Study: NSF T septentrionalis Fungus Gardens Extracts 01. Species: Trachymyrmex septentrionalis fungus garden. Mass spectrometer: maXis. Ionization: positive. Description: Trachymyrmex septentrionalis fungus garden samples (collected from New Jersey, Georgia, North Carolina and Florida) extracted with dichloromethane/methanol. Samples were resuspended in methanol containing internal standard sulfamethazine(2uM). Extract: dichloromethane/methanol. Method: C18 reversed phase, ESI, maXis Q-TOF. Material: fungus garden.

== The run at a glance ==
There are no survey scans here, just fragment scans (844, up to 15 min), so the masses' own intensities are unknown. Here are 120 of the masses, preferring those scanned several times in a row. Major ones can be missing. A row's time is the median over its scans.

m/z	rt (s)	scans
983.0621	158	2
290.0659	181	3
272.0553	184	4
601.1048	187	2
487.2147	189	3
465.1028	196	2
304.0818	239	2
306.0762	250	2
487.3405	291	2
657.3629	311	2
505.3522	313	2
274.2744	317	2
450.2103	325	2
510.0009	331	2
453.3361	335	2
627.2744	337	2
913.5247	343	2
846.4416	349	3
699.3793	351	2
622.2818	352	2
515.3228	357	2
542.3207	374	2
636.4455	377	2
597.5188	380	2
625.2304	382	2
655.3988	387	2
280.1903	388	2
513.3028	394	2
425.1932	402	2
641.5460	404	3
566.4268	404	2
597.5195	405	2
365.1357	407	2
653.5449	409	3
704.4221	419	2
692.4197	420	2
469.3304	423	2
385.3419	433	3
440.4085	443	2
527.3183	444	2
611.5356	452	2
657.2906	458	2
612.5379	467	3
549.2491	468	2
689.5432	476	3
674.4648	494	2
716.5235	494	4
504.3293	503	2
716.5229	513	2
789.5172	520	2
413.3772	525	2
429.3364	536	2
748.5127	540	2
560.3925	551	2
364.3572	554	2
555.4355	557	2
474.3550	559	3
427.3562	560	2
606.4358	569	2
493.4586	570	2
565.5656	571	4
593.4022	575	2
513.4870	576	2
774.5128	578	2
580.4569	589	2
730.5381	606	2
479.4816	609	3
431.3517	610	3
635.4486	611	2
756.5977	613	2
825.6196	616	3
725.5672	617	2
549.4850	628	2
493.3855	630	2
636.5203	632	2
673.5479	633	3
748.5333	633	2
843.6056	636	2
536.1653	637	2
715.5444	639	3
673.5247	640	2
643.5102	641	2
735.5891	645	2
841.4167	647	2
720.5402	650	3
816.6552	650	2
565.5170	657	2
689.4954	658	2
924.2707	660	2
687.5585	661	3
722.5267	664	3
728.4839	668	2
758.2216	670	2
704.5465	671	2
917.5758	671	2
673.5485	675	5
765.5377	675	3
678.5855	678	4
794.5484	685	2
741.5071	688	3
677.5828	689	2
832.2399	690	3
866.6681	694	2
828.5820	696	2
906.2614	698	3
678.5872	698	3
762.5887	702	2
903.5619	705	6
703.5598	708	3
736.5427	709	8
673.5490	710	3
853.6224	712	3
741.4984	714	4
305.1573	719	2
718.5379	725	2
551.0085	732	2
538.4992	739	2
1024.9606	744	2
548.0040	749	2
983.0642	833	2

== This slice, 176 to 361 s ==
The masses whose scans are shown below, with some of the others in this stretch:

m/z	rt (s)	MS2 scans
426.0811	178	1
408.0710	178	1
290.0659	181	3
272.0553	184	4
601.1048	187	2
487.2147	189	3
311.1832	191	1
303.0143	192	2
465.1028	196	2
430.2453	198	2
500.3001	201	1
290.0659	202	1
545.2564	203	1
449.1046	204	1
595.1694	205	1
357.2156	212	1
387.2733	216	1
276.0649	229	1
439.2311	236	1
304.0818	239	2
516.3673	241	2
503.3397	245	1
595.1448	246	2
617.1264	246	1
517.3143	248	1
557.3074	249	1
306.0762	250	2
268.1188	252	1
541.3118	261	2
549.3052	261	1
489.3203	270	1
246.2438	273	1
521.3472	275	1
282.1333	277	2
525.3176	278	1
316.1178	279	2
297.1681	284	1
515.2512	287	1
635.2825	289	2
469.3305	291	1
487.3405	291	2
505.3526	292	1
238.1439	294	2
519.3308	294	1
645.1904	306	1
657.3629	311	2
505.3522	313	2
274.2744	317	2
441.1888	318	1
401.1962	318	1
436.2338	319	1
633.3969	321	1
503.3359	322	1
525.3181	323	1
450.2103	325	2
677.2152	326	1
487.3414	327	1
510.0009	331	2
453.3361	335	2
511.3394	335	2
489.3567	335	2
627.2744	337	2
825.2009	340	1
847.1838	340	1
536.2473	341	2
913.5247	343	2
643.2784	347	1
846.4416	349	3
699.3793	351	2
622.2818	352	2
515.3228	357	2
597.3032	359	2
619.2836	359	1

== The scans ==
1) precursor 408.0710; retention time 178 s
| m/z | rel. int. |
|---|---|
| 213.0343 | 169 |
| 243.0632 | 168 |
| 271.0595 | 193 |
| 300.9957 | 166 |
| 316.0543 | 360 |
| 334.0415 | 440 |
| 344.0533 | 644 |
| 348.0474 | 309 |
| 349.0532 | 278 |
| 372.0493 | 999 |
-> Candidate ion formulas, none certain: C18H14F3N3O3P+, score 0.49. Mass differences fit 2 H2O to 372.0493.

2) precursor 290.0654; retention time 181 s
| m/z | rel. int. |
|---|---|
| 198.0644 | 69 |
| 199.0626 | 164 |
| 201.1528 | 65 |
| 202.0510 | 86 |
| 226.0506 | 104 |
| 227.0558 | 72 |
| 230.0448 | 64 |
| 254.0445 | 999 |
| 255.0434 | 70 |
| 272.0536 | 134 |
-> Likely formula C14H11NO6 ([M+H]+, ion C14H12NO6+). Confidence 0.79.
Peak formulas, by exact mass: 199.0626 C12H9NO2+•; 226.0506 C13H8NO3+ loss of CH2O2 + H2O; 230.0448 C12H8NO4+ loss of C2H4O2; 254.0445 C14H8NO4+ loss of 2 H2O
Ranked candidates for C14H11NO6 [M+H]+: Dianthramine, O=C(O)c1ccc(O)cc1Nc1cc(O)ccc1C(=O)O, p=20%; not listed, p=80%

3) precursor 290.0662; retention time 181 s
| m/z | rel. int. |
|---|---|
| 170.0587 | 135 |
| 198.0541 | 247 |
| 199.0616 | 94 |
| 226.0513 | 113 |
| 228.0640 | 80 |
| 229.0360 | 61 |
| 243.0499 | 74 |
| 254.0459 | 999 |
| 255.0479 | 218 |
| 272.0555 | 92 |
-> Composition C14H12NO6+; not identified further. Another ion of the same compound would help confirm this.

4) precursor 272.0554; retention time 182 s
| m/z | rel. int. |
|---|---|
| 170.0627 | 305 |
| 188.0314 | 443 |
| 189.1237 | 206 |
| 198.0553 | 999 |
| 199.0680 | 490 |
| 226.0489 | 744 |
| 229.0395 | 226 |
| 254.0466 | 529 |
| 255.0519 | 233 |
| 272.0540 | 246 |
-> Elutes with scan 2, and the two masses fit one molecule, C14H11NO6, as [M+H]+ there and [M+H-H2O]+ here. The ion is then C14H10NO5+.

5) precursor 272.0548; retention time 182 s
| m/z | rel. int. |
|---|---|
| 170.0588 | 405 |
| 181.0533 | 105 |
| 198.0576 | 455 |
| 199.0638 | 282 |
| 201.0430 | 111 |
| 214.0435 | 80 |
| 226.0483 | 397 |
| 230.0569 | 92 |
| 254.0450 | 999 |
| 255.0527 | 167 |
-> Elutes with scan 2, and the two masses fit one molecule, C14H11NO6, as [M+H]+ there and [M+H-H2O]+ here. So this ion is probably C14H10NO5+.

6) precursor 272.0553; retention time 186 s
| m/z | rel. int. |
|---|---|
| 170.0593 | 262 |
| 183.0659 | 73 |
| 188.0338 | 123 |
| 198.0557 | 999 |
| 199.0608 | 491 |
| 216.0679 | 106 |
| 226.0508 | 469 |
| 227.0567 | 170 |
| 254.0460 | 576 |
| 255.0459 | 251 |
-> Elutes with scan 2, and the two masses fit one molecule, C14H11NO6, as [M+H]+ there and [M+H-H2O]+ here. That would make the ion C14H10NO5+.
Peak formulas, by exact mass: 170.0593 C11H8NO+ loss of C3H2O4; 188.0338 C10H6NO3+ loss of C4H4O2; 198.0557 C12H8NO2+ loss of C2H2O3; 226.0508 C13H8NO3+ loss of CH2O2

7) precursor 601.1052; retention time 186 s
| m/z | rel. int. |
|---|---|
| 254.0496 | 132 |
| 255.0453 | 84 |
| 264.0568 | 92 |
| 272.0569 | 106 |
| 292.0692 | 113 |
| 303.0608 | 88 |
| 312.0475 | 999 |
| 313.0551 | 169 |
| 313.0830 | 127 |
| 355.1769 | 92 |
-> Likely formula C14H11NO6 ([2M+Na]+, ion C28H22N2NaO12+). Confidence 0.93. Likely class: Benzene and substituted derivatives. Another ion of the same compound would help confirm this.
Peak formulas, by exact mass: 254.0496 C7H12NO9+; 255.0453 C6H11N2O9+; 303.0608 C14H11N2O6+; 312.0475 C14H11NNaO6+; 313.0551 C13H13O9+

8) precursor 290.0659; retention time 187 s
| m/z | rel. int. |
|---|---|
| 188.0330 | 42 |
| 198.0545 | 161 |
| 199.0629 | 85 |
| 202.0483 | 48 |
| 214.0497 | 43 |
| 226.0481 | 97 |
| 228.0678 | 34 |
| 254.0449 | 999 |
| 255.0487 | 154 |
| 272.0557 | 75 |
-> Likely formula C14H11NO6 ([M+H]+, ion C14H12NO6+). Confidence 0.99. Likely class: Benzene and substituted derivatives.
Peak formulas, by exact mass: 198.0545 C12H8NO2+ loss of C2H4O4; 214.0497 C12H8NO3+ loss of C2H4O3; 254.0449 C14H8NO4+ loss of 2 H2O; 272.0557 C14H10NO5+ loss of H2O
Ranked candidates for C14H11NO6 [M+H]+: 5-(3-carboxy-4-hydroxyanilino)-2-hydroxybenzoic acid, O=C(O)c1cc(Nc2ccc(O)c(C(=O)O)c2)ccc1O, p=19%; not listed, p=81%

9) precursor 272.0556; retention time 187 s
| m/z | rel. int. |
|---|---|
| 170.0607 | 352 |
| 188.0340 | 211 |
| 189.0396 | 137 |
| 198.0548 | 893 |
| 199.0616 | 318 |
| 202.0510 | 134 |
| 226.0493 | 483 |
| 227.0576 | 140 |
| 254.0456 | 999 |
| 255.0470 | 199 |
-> Elutes with scan 2, and the two masses fit one molecule, C14H11NO6, as [M+H]+ there and [M+H-H2O]+ here. So this ion is probably C14H10NO5+.
Peak formulas, by exact mass: 170.0607 C11H8NO+ loss of C3H2O4; 188.0340 C10H6NO3+ loss of C4H4O2; 198.0548 C12H8NO2+ loss of C2H2O3; 199.0616 C12H9NO2+•; 226.0493 C13H8NO3+ loss of CH2O2; 227.0576 C13H9NO3+•; 254.0456 C14H8NO4+ loss of H2O

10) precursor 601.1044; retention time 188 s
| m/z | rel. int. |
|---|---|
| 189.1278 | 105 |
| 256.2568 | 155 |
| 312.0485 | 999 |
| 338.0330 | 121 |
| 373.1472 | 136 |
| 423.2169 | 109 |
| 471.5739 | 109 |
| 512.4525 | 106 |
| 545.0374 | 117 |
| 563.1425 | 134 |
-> Likely formula C14H11NO6 ([2M+Na]+, ion C28H22N2NaO12+). Confidence 0.90. Likely class: Benzene and substituted derivatives. Another ion of the same compound would help confirm this.

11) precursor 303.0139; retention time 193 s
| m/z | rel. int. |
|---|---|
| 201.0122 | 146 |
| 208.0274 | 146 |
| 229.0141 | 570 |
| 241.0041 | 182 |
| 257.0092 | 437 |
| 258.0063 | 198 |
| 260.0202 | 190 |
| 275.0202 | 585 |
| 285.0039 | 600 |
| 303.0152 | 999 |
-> Candidate ion formulas, none certain: C12H9ClN2NaO4+, score 0.12. Mass differences fit H2O to 285.0039, CO to 275.0202, CH2O2 to 257.0092, C2H2O3 to 229.0141.

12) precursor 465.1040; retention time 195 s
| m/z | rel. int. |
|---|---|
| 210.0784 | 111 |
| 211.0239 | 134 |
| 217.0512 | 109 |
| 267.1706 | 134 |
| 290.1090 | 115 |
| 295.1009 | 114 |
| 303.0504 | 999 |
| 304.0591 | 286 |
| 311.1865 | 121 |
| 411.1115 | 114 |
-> Composition C21H21O12+; not identified further.

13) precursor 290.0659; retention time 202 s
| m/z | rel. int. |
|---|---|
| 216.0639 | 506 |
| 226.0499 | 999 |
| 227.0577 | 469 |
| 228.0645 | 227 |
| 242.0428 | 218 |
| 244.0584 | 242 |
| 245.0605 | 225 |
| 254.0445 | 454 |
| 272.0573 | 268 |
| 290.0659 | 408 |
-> Composition C14H12NO6+; not identified further. Confidence 0.97.
Peak formulas, by exact mass: 226.0499 C13H8NO3+ loss of CH2O2 + H2O; 227.0577 C13H9NO3+•; 228.0645 C13H10NO3+ loss of CH2O3; 254.0445 C14H8NO4+ loss of 2 H2O; 290.0659 C14H12NO6+ precursor
Ranked candidates for C14H11NO6 [M+H]+: Dianthramine, O=C(O)c1ccc(O)cc1Nc1cc(O)ccc1C(=O)O, p=26%; Incarxanthone D, O=C1NC2Cc3oc4cccc(O)c4c(=O)c3C1(O)C2O, p=13%; CC1C2=C(NC(=O)C1O)C(=O)c1c(O)ccc(O)c1C2=O (in silico), p=3%; not listed, p=58%

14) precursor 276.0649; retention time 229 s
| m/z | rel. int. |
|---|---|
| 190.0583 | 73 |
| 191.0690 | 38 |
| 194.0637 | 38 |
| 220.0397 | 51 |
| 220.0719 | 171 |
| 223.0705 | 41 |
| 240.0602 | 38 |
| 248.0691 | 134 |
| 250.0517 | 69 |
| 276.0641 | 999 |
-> Likely formula C17H9NO3 ([M+H]+, ion C17H10NO3+).

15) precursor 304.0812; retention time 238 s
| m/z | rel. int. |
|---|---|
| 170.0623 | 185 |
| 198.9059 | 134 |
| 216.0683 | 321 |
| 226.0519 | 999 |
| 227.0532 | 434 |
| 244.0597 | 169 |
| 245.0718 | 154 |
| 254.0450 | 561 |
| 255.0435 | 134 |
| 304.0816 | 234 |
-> Ion formula probably C15H14NO6+.

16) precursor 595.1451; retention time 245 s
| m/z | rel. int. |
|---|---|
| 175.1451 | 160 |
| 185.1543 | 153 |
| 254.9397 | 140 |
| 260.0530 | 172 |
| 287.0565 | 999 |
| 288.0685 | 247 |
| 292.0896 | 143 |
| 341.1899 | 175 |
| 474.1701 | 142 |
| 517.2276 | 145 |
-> Composition C30H27O13+; not identified further. This scan alone may not settle the call.

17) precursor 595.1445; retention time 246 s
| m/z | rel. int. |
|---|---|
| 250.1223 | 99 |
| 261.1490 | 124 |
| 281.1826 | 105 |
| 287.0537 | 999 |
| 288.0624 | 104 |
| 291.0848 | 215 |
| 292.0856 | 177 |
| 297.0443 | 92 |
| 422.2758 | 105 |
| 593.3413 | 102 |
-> Composition C30H27O13+; not identified further. Confidence 0.92. Likely class: Flavonoids.
Peak formulas, by exact mass: 287.0537 C15H11O6+; 288.0624 C15H12O6+•; 291.0848 C15H15O6+; 297.0443 C9H13O11+

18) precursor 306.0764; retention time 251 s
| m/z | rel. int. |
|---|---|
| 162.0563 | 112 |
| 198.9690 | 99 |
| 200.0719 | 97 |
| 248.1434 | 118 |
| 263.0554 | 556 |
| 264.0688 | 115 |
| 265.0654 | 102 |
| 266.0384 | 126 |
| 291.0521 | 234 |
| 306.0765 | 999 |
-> Composition C18H12NO4+; not identified further. This scan alone may not settle the call.

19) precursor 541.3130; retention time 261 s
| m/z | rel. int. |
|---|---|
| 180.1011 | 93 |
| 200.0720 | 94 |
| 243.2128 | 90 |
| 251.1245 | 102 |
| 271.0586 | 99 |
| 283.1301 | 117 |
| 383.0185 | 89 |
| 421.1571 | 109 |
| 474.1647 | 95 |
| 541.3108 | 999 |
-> Ion formula probably C30H46NaO7+.

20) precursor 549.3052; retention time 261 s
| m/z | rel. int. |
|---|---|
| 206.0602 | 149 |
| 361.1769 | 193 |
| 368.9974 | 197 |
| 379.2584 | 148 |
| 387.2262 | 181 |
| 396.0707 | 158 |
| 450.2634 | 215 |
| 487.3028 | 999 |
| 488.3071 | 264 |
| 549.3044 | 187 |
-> Composition C30H45O9+; not identified further. This scan alone may not settle the call.

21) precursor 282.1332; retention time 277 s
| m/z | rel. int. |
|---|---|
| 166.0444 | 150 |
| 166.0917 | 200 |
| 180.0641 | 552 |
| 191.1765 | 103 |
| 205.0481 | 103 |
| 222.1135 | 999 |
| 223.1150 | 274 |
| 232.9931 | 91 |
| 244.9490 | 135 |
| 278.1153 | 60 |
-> Composition C14H20NO5+; not identified further. This scan alone may not settle the call.

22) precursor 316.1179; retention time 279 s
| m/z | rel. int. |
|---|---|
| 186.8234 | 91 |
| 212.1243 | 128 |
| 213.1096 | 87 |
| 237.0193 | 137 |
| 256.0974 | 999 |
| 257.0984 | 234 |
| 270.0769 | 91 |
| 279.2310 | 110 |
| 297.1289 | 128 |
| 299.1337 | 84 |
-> Ion formula probably C17H18NO5+. This scan alone may not settle the call. Confidence 0.78.
Peak formulas, by exact mass: 256.0974 C15H14NO3+ loss of C2H4O2; 270.0769 C15H12NO4+ loss of C2H6O

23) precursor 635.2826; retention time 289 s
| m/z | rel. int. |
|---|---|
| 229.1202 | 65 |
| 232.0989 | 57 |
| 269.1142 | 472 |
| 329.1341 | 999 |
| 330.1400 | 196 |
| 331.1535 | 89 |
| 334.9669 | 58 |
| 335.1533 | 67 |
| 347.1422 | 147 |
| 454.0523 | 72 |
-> Ion formula probably C34H44NaO10+. Confidence 0.81.
Peak formulas, by exact mass: 229.1202 C13H18NaO2+; 269.1142 C15H18NaO3+; 329.1341 C17H22NaO5+; 331.1535 C19H23O5+; 347.1422 C26H19O+

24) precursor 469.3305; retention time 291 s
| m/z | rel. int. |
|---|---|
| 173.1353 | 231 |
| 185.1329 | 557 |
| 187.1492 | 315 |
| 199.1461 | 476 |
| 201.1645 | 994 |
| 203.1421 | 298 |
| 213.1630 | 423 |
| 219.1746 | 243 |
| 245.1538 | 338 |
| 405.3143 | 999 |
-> Composition C30H45O4+; not identified further. Confidence 1.00.
Peak formulas, by exact mass: 185.1329 C14H17+; 201.1645 C15H21+; 203.1421 C14H19O+; 213.1630 C16H21+; 219.1746 C15H23O+; 245.1538 C16H21O2+; 405.3143 C29H41O+ loss of CH2O2 + H2O

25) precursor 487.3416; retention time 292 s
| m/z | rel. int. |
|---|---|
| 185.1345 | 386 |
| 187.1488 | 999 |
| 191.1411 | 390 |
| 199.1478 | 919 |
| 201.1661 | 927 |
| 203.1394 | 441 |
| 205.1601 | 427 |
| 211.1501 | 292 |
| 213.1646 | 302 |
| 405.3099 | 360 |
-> Likely formula C30H46O5 ([M+H]+, ion C30H47O5+).

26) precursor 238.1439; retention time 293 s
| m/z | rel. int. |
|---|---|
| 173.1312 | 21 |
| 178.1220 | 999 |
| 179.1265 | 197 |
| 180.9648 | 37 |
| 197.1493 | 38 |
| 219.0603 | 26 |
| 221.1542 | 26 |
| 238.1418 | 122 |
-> Ion formula probably C13H20NO3+. Confidence 0.57.
Peak formulas, by exact mass: 178.1220 C11H16NO+ loss of C2H4O2; 238.1418 C13H20NO3+ precursor

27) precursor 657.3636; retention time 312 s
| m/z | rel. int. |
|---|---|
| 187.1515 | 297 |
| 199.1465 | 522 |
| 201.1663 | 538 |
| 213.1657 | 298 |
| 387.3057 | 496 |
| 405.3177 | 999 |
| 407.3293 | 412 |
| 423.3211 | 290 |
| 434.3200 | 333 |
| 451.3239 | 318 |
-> Composition C37H53O10+; not identified further. This scan alone may not settle the call.

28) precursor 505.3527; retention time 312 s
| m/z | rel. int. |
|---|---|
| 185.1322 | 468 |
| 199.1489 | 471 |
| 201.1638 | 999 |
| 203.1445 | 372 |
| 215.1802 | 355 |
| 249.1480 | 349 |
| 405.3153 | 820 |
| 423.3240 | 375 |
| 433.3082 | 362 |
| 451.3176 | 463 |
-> Likely formula C30H48O6 ([M+H]+, ion C30H49O6+). Confidence 0.96.
Peak formulas, by exact mass: 185.1322 C14H17+; 199.1489 C15H19+; 201.1638 C15H21+; 215.1802 C16H23+; 249.1480 C15H21O3+; 405.3153 C29H41O+; 423.3240 C29H43O2+; 433.3082 C30H41O2+

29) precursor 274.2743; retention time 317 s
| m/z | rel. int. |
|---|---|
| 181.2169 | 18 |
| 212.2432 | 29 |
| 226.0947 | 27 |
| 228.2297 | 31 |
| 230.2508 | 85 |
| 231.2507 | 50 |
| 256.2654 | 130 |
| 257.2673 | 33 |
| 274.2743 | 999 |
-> Composition C16H36NO2+; not identified further. This scan alone may not settle the call.

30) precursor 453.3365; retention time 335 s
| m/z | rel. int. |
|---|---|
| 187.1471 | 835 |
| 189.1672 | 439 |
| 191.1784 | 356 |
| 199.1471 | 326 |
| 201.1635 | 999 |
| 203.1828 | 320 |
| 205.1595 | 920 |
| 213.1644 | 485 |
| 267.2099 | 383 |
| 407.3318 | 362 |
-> Composition C30H45O3+; not identified further.

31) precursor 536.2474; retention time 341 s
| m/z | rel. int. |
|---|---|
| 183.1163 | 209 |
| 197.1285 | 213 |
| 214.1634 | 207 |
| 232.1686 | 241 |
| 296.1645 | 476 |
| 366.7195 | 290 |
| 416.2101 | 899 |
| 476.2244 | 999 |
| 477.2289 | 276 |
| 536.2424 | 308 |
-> Ion formula probably C25H39NNaO10+. This scan alone may not settle the call.

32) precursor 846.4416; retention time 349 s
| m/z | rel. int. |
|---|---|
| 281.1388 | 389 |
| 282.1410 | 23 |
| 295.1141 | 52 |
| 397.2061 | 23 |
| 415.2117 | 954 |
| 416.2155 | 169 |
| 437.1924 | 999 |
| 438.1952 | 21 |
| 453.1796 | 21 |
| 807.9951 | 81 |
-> Ion formula probably C48H64NO12+. Another ion of the same compound would help confirm this. Confidence 0.76.
Peak formulas, by exact mass: 281.1388 C15H21O5+; 415.2117 C24H31O6+

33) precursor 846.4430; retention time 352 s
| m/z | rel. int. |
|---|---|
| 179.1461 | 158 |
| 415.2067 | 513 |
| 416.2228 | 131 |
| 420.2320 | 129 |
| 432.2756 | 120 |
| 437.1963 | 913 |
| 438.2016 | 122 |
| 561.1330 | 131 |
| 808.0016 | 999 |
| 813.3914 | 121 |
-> Ion formula probably C48H64NO12+. Another ion of the same compound would help confirm this.

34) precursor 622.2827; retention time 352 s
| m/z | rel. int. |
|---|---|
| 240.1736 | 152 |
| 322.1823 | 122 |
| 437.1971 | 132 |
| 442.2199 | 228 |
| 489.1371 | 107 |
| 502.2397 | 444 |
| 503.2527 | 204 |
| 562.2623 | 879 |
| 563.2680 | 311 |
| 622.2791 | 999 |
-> Ion formula probably C29H45NNaO12+. Confidence 0.54.
Peak formulas, by exact mass: 240.1736 C17H22N+; 442.2199 C23H33NNaO6+ loss of C6H12O6; 502.2397 C25H37NNaO8+ loss of C4H8O4; 503.2527 C27H37NO8+•; 562.2623 C27H41NNaO10+ loss of C2H4O2; 622.2791 C29H45NNaO12+ precursor

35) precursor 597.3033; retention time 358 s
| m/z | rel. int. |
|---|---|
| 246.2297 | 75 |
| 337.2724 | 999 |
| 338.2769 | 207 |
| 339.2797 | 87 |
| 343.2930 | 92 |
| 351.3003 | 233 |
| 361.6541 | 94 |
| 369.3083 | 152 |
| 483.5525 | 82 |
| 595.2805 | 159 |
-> A weak lead: LPI 18:2, C27H49O12P, [M+H]+. This scan alone may not settle the call. Confidence 0.56.
Peak formulas, by exact mass: 337.2724 C21H37O3+; 351.3003 C19H44O3P+

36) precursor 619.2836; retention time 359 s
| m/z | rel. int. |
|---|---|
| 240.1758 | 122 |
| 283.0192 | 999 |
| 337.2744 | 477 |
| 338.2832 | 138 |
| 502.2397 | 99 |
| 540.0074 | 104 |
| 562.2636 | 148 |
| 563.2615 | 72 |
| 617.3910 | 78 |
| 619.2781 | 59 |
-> Appears at about the same time as scan 35, and the two masses fit one molecule, C27H49O12P, as [M+H]+ there and [M+Na]+ here. Probably LPI 18:2, C27H49O12P, as [M+Na]+. Confidence 0.74.
Peak formulas, by exact mass: 283.0192 C6H13NaO9P+; 337.2744 C21H37O3+; 563.2615 C26H44O11P+; 619.2781 C27H49NaO12P+ precursor

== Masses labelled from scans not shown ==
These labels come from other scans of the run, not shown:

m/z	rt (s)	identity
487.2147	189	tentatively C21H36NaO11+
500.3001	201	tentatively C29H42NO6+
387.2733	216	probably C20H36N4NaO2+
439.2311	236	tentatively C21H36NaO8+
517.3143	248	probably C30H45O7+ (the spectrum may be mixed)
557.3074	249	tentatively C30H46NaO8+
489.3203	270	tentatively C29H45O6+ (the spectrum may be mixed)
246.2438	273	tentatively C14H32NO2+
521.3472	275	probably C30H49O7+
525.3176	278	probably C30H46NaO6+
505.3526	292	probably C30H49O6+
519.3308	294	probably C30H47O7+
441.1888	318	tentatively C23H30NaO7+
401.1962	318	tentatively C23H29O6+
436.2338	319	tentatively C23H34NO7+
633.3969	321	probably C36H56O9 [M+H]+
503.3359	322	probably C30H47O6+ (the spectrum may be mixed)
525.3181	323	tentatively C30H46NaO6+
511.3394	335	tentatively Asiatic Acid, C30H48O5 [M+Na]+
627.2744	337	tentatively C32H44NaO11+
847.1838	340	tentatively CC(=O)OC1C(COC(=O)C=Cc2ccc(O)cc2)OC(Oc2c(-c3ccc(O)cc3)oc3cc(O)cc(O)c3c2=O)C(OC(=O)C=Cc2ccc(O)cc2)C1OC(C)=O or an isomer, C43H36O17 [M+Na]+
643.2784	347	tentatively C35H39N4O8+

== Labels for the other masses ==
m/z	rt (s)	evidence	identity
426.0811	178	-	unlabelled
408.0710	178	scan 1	unlabelled
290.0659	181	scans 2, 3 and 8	probably C14H11NO6 [M+H]+
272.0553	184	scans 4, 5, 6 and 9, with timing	probably [M+H-H2O]+ of the molecule that gives 290.0659 (C14H11NO6)
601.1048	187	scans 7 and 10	probably C14H11NO6 [2M+Na]+
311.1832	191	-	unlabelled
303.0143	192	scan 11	unlabelled
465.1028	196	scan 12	probably C21H21O12+
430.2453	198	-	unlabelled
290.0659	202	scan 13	C14H12NO6+
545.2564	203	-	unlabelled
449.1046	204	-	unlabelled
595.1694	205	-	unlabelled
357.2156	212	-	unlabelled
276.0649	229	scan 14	probably C17H9NO3 [M+H]+
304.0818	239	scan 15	tentatively C15H14NO6+
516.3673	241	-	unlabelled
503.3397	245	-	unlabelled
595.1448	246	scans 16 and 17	probably C30H27O13+
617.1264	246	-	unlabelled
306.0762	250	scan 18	probably C18H12NO4+
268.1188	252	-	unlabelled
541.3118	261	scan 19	tentatively C30H46NaO7+
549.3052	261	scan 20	probably C30H45O9+
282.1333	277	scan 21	probably C14H20NO5+
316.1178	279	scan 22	tentatively C17H18NO5+
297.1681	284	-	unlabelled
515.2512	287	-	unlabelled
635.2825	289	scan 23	tentatively C34H44NaO10+
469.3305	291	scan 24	C30H45O4+
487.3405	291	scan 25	probably C30H46O5 [M+H]+
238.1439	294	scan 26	tentatively C13H20NO3+
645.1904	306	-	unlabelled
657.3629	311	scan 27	probably C37H53O10+
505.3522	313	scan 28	probably C30H48O6 [M+H]+
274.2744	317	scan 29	probably C16H36NO2+
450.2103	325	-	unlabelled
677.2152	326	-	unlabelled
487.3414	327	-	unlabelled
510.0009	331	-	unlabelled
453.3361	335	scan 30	probably C30H45O3+
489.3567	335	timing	probably [M+H]+ of the molecule that gives 511.3394 (tentatively Asiatic Acid)
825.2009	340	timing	probably [M+H]+ of the molecule that gives 847.1838 (C43H36O17)
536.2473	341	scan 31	tentatively C25H39NNaO10+
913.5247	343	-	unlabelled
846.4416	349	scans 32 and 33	tentatively C48H64NO12+
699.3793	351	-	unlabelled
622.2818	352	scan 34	tentatively C29H45NNaO12+
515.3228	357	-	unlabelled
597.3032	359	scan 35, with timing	probably [M+H]+ of the molecule that gives 619.2836 (likely LPI 18:2)
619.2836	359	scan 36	likely LPI 18:2, C27H49O12P [M+Na]+

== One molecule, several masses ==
- At 181 s, 2 masses probably come from one molecule, C14H11NO6: 290.0659 [M+H]+ and 272.0553 [M+H-H2O]+.
- At 335 s, 2 masses probably come from one molecule, tentatively Asiatic Acid (C30H48O5): 511.3394 [M+Na]+ and 489.3567 [M+H]+.
- At 340 s, 2 masses probably come from one molecule, tentatively CC(=O)OC1C(COC(=O)C=Cc2ccc(O)cc2)OC(Oc2c(-c3ccc(O)cc3)oc3cc(O)cc(O)c3c2=O)C(OC(=O)C=Cc2ccc(O)cc2)C1OC(C)=O or an isomer (C43H36O17): 847.1838 [M+Na]+ and 825.2009 [M+H]+.
- At 359 s, 2 masses probably come from one molecule, likely LPI 18:2 (C27H49O12P): 619.2836 [M+Na]+ and 597.3032 [M+H]+.